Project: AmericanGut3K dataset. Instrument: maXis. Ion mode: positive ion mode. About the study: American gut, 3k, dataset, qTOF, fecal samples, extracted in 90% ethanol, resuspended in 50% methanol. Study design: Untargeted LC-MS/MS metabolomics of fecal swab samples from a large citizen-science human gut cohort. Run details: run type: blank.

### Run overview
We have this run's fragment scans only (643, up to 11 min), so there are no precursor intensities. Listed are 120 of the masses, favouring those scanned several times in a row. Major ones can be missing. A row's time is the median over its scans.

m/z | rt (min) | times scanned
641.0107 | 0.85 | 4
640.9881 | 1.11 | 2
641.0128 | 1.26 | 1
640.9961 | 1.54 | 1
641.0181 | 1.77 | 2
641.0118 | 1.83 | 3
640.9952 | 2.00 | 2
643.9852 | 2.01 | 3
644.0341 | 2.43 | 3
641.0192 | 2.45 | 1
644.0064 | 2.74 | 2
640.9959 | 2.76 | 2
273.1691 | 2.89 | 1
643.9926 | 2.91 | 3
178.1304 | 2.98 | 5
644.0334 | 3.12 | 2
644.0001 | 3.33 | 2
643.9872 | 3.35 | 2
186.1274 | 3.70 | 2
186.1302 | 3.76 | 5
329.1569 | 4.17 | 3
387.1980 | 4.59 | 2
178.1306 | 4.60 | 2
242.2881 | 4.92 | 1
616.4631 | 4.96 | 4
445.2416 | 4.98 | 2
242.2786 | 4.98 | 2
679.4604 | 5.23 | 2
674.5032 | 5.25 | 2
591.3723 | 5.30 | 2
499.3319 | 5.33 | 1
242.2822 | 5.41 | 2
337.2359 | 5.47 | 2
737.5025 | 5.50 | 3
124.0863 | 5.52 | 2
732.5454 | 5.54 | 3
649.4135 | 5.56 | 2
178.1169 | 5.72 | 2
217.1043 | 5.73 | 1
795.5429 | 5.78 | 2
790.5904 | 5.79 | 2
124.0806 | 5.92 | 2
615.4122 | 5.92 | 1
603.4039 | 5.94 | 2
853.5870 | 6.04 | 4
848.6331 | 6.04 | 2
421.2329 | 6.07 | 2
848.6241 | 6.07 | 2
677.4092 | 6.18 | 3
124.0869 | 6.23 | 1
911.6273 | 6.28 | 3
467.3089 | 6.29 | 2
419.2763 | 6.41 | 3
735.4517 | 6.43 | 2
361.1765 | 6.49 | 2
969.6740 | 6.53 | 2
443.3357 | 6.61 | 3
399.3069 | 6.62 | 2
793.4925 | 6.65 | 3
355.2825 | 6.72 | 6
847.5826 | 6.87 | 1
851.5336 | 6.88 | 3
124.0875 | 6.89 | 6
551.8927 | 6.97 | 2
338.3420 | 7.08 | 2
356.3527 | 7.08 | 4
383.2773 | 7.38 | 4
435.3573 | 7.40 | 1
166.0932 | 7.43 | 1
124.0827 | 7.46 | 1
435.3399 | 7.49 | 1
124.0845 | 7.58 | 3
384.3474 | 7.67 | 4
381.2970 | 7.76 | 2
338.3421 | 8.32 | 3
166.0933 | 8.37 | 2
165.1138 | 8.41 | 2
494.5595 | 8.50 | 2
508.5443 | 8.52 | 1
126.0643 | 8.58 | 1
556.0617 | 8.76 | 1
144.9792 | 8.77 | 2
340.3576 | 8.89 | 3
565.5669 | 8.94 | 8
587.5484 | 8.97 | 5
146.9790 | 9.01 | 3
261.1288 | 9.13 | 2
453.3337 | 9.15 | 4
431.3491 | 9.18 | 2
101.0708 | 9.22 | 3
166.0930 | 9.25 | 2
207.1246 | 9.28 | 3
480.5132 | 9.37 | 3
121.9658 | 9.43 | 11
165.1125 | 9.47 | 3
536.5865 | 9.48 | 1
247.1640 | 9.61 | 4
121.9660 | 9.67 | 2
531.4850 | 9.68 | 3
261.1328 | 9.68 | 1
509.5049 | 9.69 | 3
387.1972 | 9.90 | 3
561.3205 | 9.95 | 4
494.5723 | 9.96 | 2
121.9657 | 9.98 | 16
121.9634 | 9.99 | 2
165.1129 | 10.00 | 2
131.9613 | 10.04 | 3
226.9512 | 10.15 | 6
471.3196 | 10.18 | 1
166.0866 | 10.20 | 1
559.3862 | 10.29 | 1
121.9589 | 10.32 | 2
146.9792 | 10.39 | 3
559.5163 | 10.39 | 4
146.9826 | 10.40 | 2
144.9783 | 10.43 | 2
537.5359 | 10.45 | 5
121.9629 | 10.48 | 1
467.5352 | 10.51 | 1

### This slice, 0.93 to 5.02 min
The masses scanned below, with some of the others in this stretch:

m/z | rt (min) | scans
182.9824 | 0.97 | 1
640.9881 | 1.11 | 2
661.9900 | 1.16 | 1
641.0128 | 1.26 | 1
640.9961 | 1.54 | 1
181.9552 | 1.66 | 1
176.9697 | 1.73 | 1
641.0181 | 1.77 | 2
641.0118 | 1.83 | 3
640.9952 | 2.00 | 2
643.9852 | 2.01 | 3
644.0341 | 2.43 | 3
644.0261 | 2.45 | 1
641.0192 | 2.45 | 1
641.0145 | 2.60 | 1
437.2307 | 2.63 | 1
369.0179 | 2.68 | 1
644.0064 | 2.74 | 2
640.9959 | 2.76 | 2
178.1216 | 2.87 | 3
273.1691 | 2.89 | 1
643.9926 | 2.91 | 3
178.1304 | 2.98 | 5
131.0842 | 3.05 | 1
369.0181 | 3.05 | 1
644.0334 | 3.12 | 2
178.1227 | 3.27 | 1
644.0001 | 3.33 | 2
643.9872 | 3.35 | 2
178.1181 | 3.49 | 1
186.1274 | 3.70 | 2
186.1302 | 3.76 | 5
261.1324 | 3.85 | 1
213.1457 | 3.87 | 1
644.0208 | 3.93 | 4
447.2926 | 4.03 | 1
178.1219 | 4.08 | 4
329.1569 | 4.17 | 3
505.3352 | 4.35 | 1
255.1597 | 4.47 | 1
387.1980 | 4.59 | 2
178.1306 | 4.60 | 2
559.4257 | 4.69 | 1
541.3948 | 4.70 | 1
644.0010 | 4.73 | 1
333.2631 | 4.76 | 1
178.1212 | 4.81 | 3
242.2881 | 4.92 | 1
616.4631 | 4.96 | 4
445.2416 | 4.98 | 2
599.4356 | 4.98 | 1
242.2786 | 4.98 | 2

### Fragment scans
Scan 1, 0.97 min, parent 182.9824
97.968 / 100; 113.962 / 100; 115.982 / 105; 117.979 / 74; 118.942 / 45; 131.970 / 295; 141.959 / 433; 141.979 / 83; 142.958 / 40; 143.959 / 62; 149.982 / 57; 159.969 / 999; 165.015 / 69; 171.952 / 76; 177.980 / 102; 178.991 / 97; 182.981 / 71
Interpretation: Likely inorganic or metal-containing ion.

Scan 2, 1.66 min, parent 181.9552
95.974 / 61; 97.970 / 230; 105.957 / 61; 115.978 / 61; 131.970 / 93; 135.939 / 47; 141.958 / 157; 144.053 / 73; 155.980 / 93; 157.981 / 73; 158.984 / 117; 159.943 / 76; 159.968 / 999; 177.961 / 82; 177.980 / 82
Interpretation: Likely inorganic or metal-containing ion.

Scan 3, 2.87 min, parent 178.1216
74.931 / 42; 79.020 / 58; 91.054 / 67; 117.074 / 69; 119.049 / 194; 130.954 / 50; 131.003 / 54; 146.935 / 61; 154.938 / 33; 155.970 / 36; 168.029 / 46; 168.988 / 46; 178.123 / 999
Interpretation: Ion formula probably C11H16NO+. A better scan would help confirm this.

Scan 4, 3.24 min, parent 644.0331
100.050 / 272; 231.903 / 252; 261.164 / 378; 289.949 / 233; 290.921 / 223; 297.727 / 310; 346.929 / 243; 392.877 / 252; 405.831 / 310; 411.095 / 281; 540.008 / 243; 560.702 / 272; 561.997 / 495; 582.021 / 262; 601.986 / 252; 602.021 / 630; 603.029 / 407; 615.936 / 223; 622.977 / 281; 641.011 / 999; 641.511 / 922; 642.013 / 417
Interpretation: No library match. No confident formula. Losses from the precursor: C2H2O to 602.021, C3H6 to 601.986. Small ions: 100.050 C3H6N3O+.

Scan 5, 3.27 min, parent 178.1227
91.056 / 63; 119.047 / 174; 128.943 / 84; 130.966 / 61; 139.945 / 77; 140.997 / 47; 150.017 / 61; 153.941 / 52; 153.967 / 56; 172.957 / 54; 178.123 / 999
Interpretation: Ion formula probably C11H16NO+.

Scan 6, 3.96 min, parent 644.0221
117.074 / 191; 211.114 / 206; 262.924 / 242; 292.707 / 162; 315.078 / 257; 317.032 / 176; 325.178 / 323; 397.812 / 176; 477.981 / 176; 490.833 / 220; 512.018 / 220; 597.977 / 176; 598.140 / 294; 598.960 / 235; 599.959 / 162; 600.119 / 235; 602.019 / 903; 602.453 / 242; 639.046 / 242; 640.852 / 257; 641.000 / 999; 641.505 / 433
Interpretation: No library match. No confident formula. Losses from the precursor: C2H7N to 598.960, C2H6O to 597.977.

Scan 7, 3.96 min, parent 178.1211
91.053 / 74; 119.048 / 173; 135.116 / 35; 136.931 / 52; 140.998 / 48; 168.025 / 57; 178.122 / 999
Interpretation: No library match. No confident formula. Losses from the precursor: HNCO to 135.116, C3H9N to 119.048. Small ions: 135.116 C10H15+.

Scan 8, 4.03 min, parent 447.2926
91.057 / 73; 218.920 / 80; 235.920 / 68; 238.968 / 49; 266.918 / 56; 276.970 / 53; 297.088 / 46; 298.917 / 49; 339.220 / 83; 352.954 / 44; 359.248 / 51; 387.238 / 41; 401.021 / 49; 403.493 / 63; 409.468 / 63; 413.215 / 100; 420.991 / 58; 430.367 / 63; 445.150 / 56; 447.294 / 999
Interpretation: Ion formula probably C21H44NaO8+. This ion alone may not settle the call.

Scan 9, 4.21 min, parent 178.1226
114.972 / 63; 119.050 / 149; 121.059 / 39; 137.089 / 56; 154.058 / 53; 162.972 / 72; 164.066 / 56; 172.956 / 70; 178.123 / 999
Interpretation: Ion formula probably C11H16NO+.

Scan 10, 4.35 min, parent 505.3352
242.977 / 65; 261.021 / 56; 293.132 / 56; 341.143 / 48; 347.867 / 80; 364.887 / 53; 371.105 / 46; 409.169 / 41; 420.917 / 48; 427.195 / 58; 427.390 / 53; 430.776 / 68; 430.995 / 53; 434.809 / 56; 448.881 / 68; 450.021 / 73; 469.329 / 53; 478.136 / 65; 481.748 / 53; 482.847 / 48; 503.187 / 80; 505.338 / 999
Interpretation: Ion formula probably C26H49O9+. A better scan would help confirm this.

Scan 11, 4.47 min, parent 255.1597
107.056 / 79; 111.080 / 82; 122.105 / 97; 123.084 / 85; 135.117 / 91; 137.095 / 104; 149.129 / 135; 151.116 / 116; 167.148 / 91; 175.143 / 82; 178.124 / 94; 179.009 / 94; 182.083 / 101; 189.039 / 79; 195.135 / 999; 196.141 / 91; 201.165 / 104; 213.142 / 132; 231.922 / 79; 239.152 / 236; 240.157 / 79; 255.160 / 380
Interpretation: Ion formula probably C14H23O4+. A better scan would help confirm this. Much of the strong signal is not assigned to this ion.

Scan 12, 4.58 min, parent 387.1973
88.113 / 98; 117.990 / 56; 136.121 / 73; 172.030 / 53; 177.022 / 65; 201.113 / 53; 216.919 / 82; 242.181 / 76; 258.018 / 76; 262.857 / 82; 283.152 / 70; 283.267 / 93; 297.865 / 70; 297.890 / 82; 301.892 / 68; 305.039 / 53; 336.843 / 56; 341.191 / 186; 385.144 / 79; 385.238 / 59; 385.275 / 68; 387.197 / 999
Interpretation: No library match. No confident formula. Losses from the precursor: CH2O2 to 341.191. Small ions: 88.113 C5H14N+.

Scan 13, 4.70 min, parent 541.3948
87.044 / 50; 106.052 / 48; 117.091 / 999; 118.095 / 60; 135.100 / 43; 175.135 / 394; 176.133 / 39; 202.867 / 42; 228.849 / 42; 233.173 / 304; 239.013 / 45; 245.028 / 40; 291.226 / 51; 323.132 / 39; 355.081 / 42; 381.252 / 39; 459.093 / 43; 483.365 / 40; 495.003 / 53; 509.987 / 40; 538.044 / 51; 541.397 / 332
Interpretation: [M+H]+ of C27H56O10, probably PPG (9), CC(O)COC(C)COC(C)COC(C)COC(C)COC(C)COC(C)COC(C)COC(C)CO. A better scan would help confirm this.
Candidates for C27H56O10 [M+H]+, with the chance of each: PPG (9), CC(O)COC(C)COC(C)COC(C)COC(C)COC(C)COC(C)COC(C)COC(C)CO 0.78; something else 0.22
Assigned peaks: 541.397 = C27H57O10+ precursor; 135.100 = C6H15O3+; 117.091 = C6H13O2+; 87.044 = C4H7O2+

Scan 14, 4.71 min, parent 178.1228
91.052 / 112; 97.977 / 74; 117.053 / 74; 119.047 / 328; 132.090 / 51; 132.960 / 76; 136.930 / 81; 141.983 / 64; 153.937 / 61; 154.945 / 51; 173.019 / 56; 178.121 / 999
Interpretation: The ion is C11H16NO+.

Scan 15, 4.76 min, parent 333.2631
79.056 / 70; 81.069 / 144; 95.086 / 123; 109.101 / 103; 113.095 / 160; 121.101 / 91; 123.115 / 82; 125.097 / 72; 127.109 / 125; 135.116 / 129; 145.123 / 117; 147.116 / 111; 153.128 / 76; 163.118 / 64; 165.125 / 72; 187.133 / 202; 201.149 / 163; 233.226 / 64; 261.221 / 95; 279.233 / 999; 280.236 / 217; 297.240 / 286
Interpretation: The ion is C18H37O5+. A better scan would help confirm this.

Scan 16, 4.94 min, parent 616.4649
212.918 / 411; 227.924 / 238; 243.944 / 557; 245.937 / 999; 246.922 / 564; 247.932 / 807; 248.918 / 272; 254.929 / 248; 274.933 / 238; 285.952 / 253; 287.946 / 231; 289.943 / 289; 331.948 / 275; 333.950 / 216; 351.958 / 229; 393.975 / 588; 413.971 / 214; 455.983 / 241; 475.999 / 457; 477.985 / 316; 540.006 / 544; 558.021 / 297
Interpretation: Ion formula probably C30H66NO11+. A better scan would help confirm this. Much of the strong signal is not assigned to this ion.

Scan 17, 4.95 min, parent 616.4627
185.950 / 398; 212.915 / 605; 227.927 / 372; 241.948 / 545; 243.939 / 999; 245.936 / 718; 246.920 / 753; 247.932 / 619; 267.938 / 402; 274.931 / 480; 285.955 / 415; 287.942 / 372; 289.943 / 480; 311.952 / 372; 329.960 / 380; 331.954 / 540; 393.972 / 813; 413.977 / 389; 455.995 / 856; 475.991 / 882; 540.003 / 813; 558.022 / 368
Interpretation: Ion formula probably C30H66NO11+. A better scan would help confirm this. Much of the strong signal is not assigned to this ion.

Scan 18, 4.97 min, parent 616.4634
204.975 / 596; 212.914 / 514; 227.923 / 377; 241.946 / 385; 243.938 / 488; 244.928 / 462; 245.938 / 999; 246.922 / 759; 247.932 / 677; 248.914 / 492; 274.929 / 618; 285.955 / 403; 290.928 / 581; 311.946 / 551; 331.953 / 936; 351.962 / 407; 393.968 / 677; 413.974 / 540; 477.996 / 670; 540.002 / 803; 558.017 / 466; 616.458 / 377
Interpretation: Ion formula probably C30H66NO11+. A better scan would help confirm this. Much of the strong signal is not assigned to this ion.

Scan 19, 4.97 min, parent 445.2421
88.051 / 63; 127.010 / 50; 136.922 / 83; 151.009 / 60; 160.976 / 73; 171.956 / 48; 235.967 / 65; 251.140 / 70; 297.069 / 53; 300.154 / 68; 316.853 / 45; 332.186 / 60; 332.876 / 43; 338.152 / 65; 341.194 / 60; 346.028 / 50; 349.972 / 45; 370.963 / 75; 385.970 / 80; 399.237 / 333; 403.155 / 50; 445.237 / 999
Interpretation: Ion formula probably C20H38NaO9+. A better scan would help confirm this.

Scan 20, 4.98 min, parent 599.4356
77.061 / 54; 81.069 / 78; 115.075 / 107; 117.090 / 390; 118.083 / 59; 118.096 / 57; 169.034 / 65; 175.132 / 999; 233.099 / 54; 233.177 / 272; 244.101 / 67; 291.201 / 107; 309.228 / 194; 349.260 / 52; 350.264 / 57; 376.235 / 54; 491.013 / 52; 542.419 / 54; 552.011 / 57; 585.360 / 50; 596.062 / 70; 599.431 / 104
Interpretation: [M+H]+ of C30H62O11; best candidate, uncertain: PPG (10), CC(O)COC(C)COC(C)COC(C)COC(C)COC(C)COC(C)COC(C)COC(C)COC(C)CO. Likely class: Organooxygen compounds.
Candidates for C30H62O11 [M+H]+, with the chance of each: PPG (10), CC(O)COC(C)COC(C)COC(C)COC(C)COC(C)COC(C)COC(C)COC(C)COC(C)CO 0.52; CC(O)COC(C)COC(C)COC(C)COC(C)COCC(C)OCC(C)OCC(C)OCC(C)OCC(C)O 0.19; something else 0.29
Assigned peaks: 599.431 = C30H63O11+ precursor; 349.260 = C18H37O6+; 309.228 = C15H33O6+; 175.132 = C9H19O3+; 169.034 = C4H9O7+; 117.090 = C6H13O2+; 115.075 = C6H11O2+; 81.069 = C6H9+; 77.061 = C3H9O2+

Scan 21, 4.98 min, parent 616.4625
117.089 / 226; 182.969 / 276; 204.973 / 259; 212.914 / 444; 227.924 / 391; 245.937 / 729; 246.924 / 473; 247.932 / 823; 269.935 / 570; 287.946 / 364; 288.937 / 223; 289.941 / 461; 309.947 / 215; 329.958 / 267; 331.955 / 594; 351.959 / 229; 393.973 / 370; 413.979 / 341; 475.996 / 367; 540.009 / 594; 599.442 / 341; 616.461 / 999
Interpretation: Ion formula probably C30H66NO11+. A better scan would help confirm this. Much of the strong signal is not assigned to this ion.

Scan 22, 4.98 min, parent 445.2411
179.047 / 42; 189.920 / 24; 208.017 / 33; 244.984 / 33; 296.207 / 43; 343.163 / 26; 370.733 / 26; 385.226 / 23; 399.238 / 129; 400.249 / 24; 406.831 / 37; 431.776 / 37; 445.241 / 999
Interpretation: Ion formula probably C20H38NaO9+. A better scan would help confirm this.

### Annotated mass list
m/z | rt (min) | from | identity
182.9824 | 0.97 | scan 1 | probably an inorganic or metal-containing ion
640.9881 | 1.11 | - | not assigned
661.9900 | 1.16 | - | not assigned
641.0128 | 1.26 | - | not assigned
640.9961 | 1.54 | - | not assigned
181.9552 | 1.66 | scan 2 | probably an inorganic or metal-containing ion
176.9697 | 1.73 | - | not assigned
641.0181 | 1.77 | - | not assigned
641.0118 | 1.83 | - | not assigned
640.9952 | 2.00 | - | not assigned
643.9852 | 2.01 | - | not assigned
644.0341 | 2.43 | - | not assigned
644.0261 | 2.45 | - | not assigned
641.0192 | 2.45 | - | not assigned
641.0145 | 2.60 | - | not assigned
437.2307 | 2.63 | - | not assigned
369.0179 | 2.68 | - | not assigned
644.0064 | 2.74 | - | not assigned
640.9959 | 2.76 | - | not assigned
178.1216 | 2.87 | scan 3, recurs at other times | tentatively C11H16NO+ (perhaps background, or a peak's tail)
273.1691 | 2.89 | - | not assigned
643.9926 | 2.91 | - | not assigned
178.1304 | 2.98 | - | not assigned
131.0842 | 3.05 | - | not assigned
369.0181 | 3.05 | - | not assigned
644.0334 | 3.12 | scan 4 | not assigned
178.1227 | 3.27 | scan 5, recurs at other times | tentatively C11H16NO+ (perhaps background, or a peak's tail)
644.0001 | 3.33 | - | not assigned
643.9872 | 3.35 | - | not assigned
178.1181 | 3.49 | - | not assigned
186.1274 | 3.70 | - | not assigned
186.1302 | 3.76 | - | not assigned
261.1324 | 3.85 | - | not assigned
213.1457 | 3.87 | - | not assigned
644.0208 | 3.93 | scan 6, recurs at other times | not assigned (perhaps background, or a peak's tail)
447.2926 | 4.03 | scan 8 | tentatively C21H44NaO8+
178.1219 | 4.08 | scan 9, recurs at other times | tentatively C11H16NO+ (perhaps background, or a peak's tail)
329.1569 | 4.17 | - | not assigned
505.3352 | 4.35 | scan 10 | tentatively C26H49O9+
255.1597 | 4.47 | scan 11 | tentatively C14H23O4+ (the spectrum may be mixed)
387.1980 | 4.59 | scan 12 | not assigned
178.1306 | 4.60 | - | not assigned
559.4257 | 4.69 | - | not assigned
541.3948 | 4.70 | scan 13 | likely PPG (9), C27H56O10 [M+H]+, usually a lab contaminant
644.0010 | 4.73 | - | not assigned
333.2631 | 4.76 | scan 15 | probably C18H37O5+
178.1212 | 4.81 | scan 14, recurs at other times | probably C11H16NO+ (perhaps background, or a peak's tail)
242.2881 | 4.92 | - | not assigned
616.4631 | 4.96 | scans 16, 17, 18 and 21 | tentatively C30H66NO11+ (the spectrum may be mixed)
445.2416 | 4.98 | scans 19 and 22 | tentatively C20H38NaO9+
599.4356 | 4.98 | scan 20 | tentatively PPG (10), C30H62O11 [M+H]+, usually a lab contaminant
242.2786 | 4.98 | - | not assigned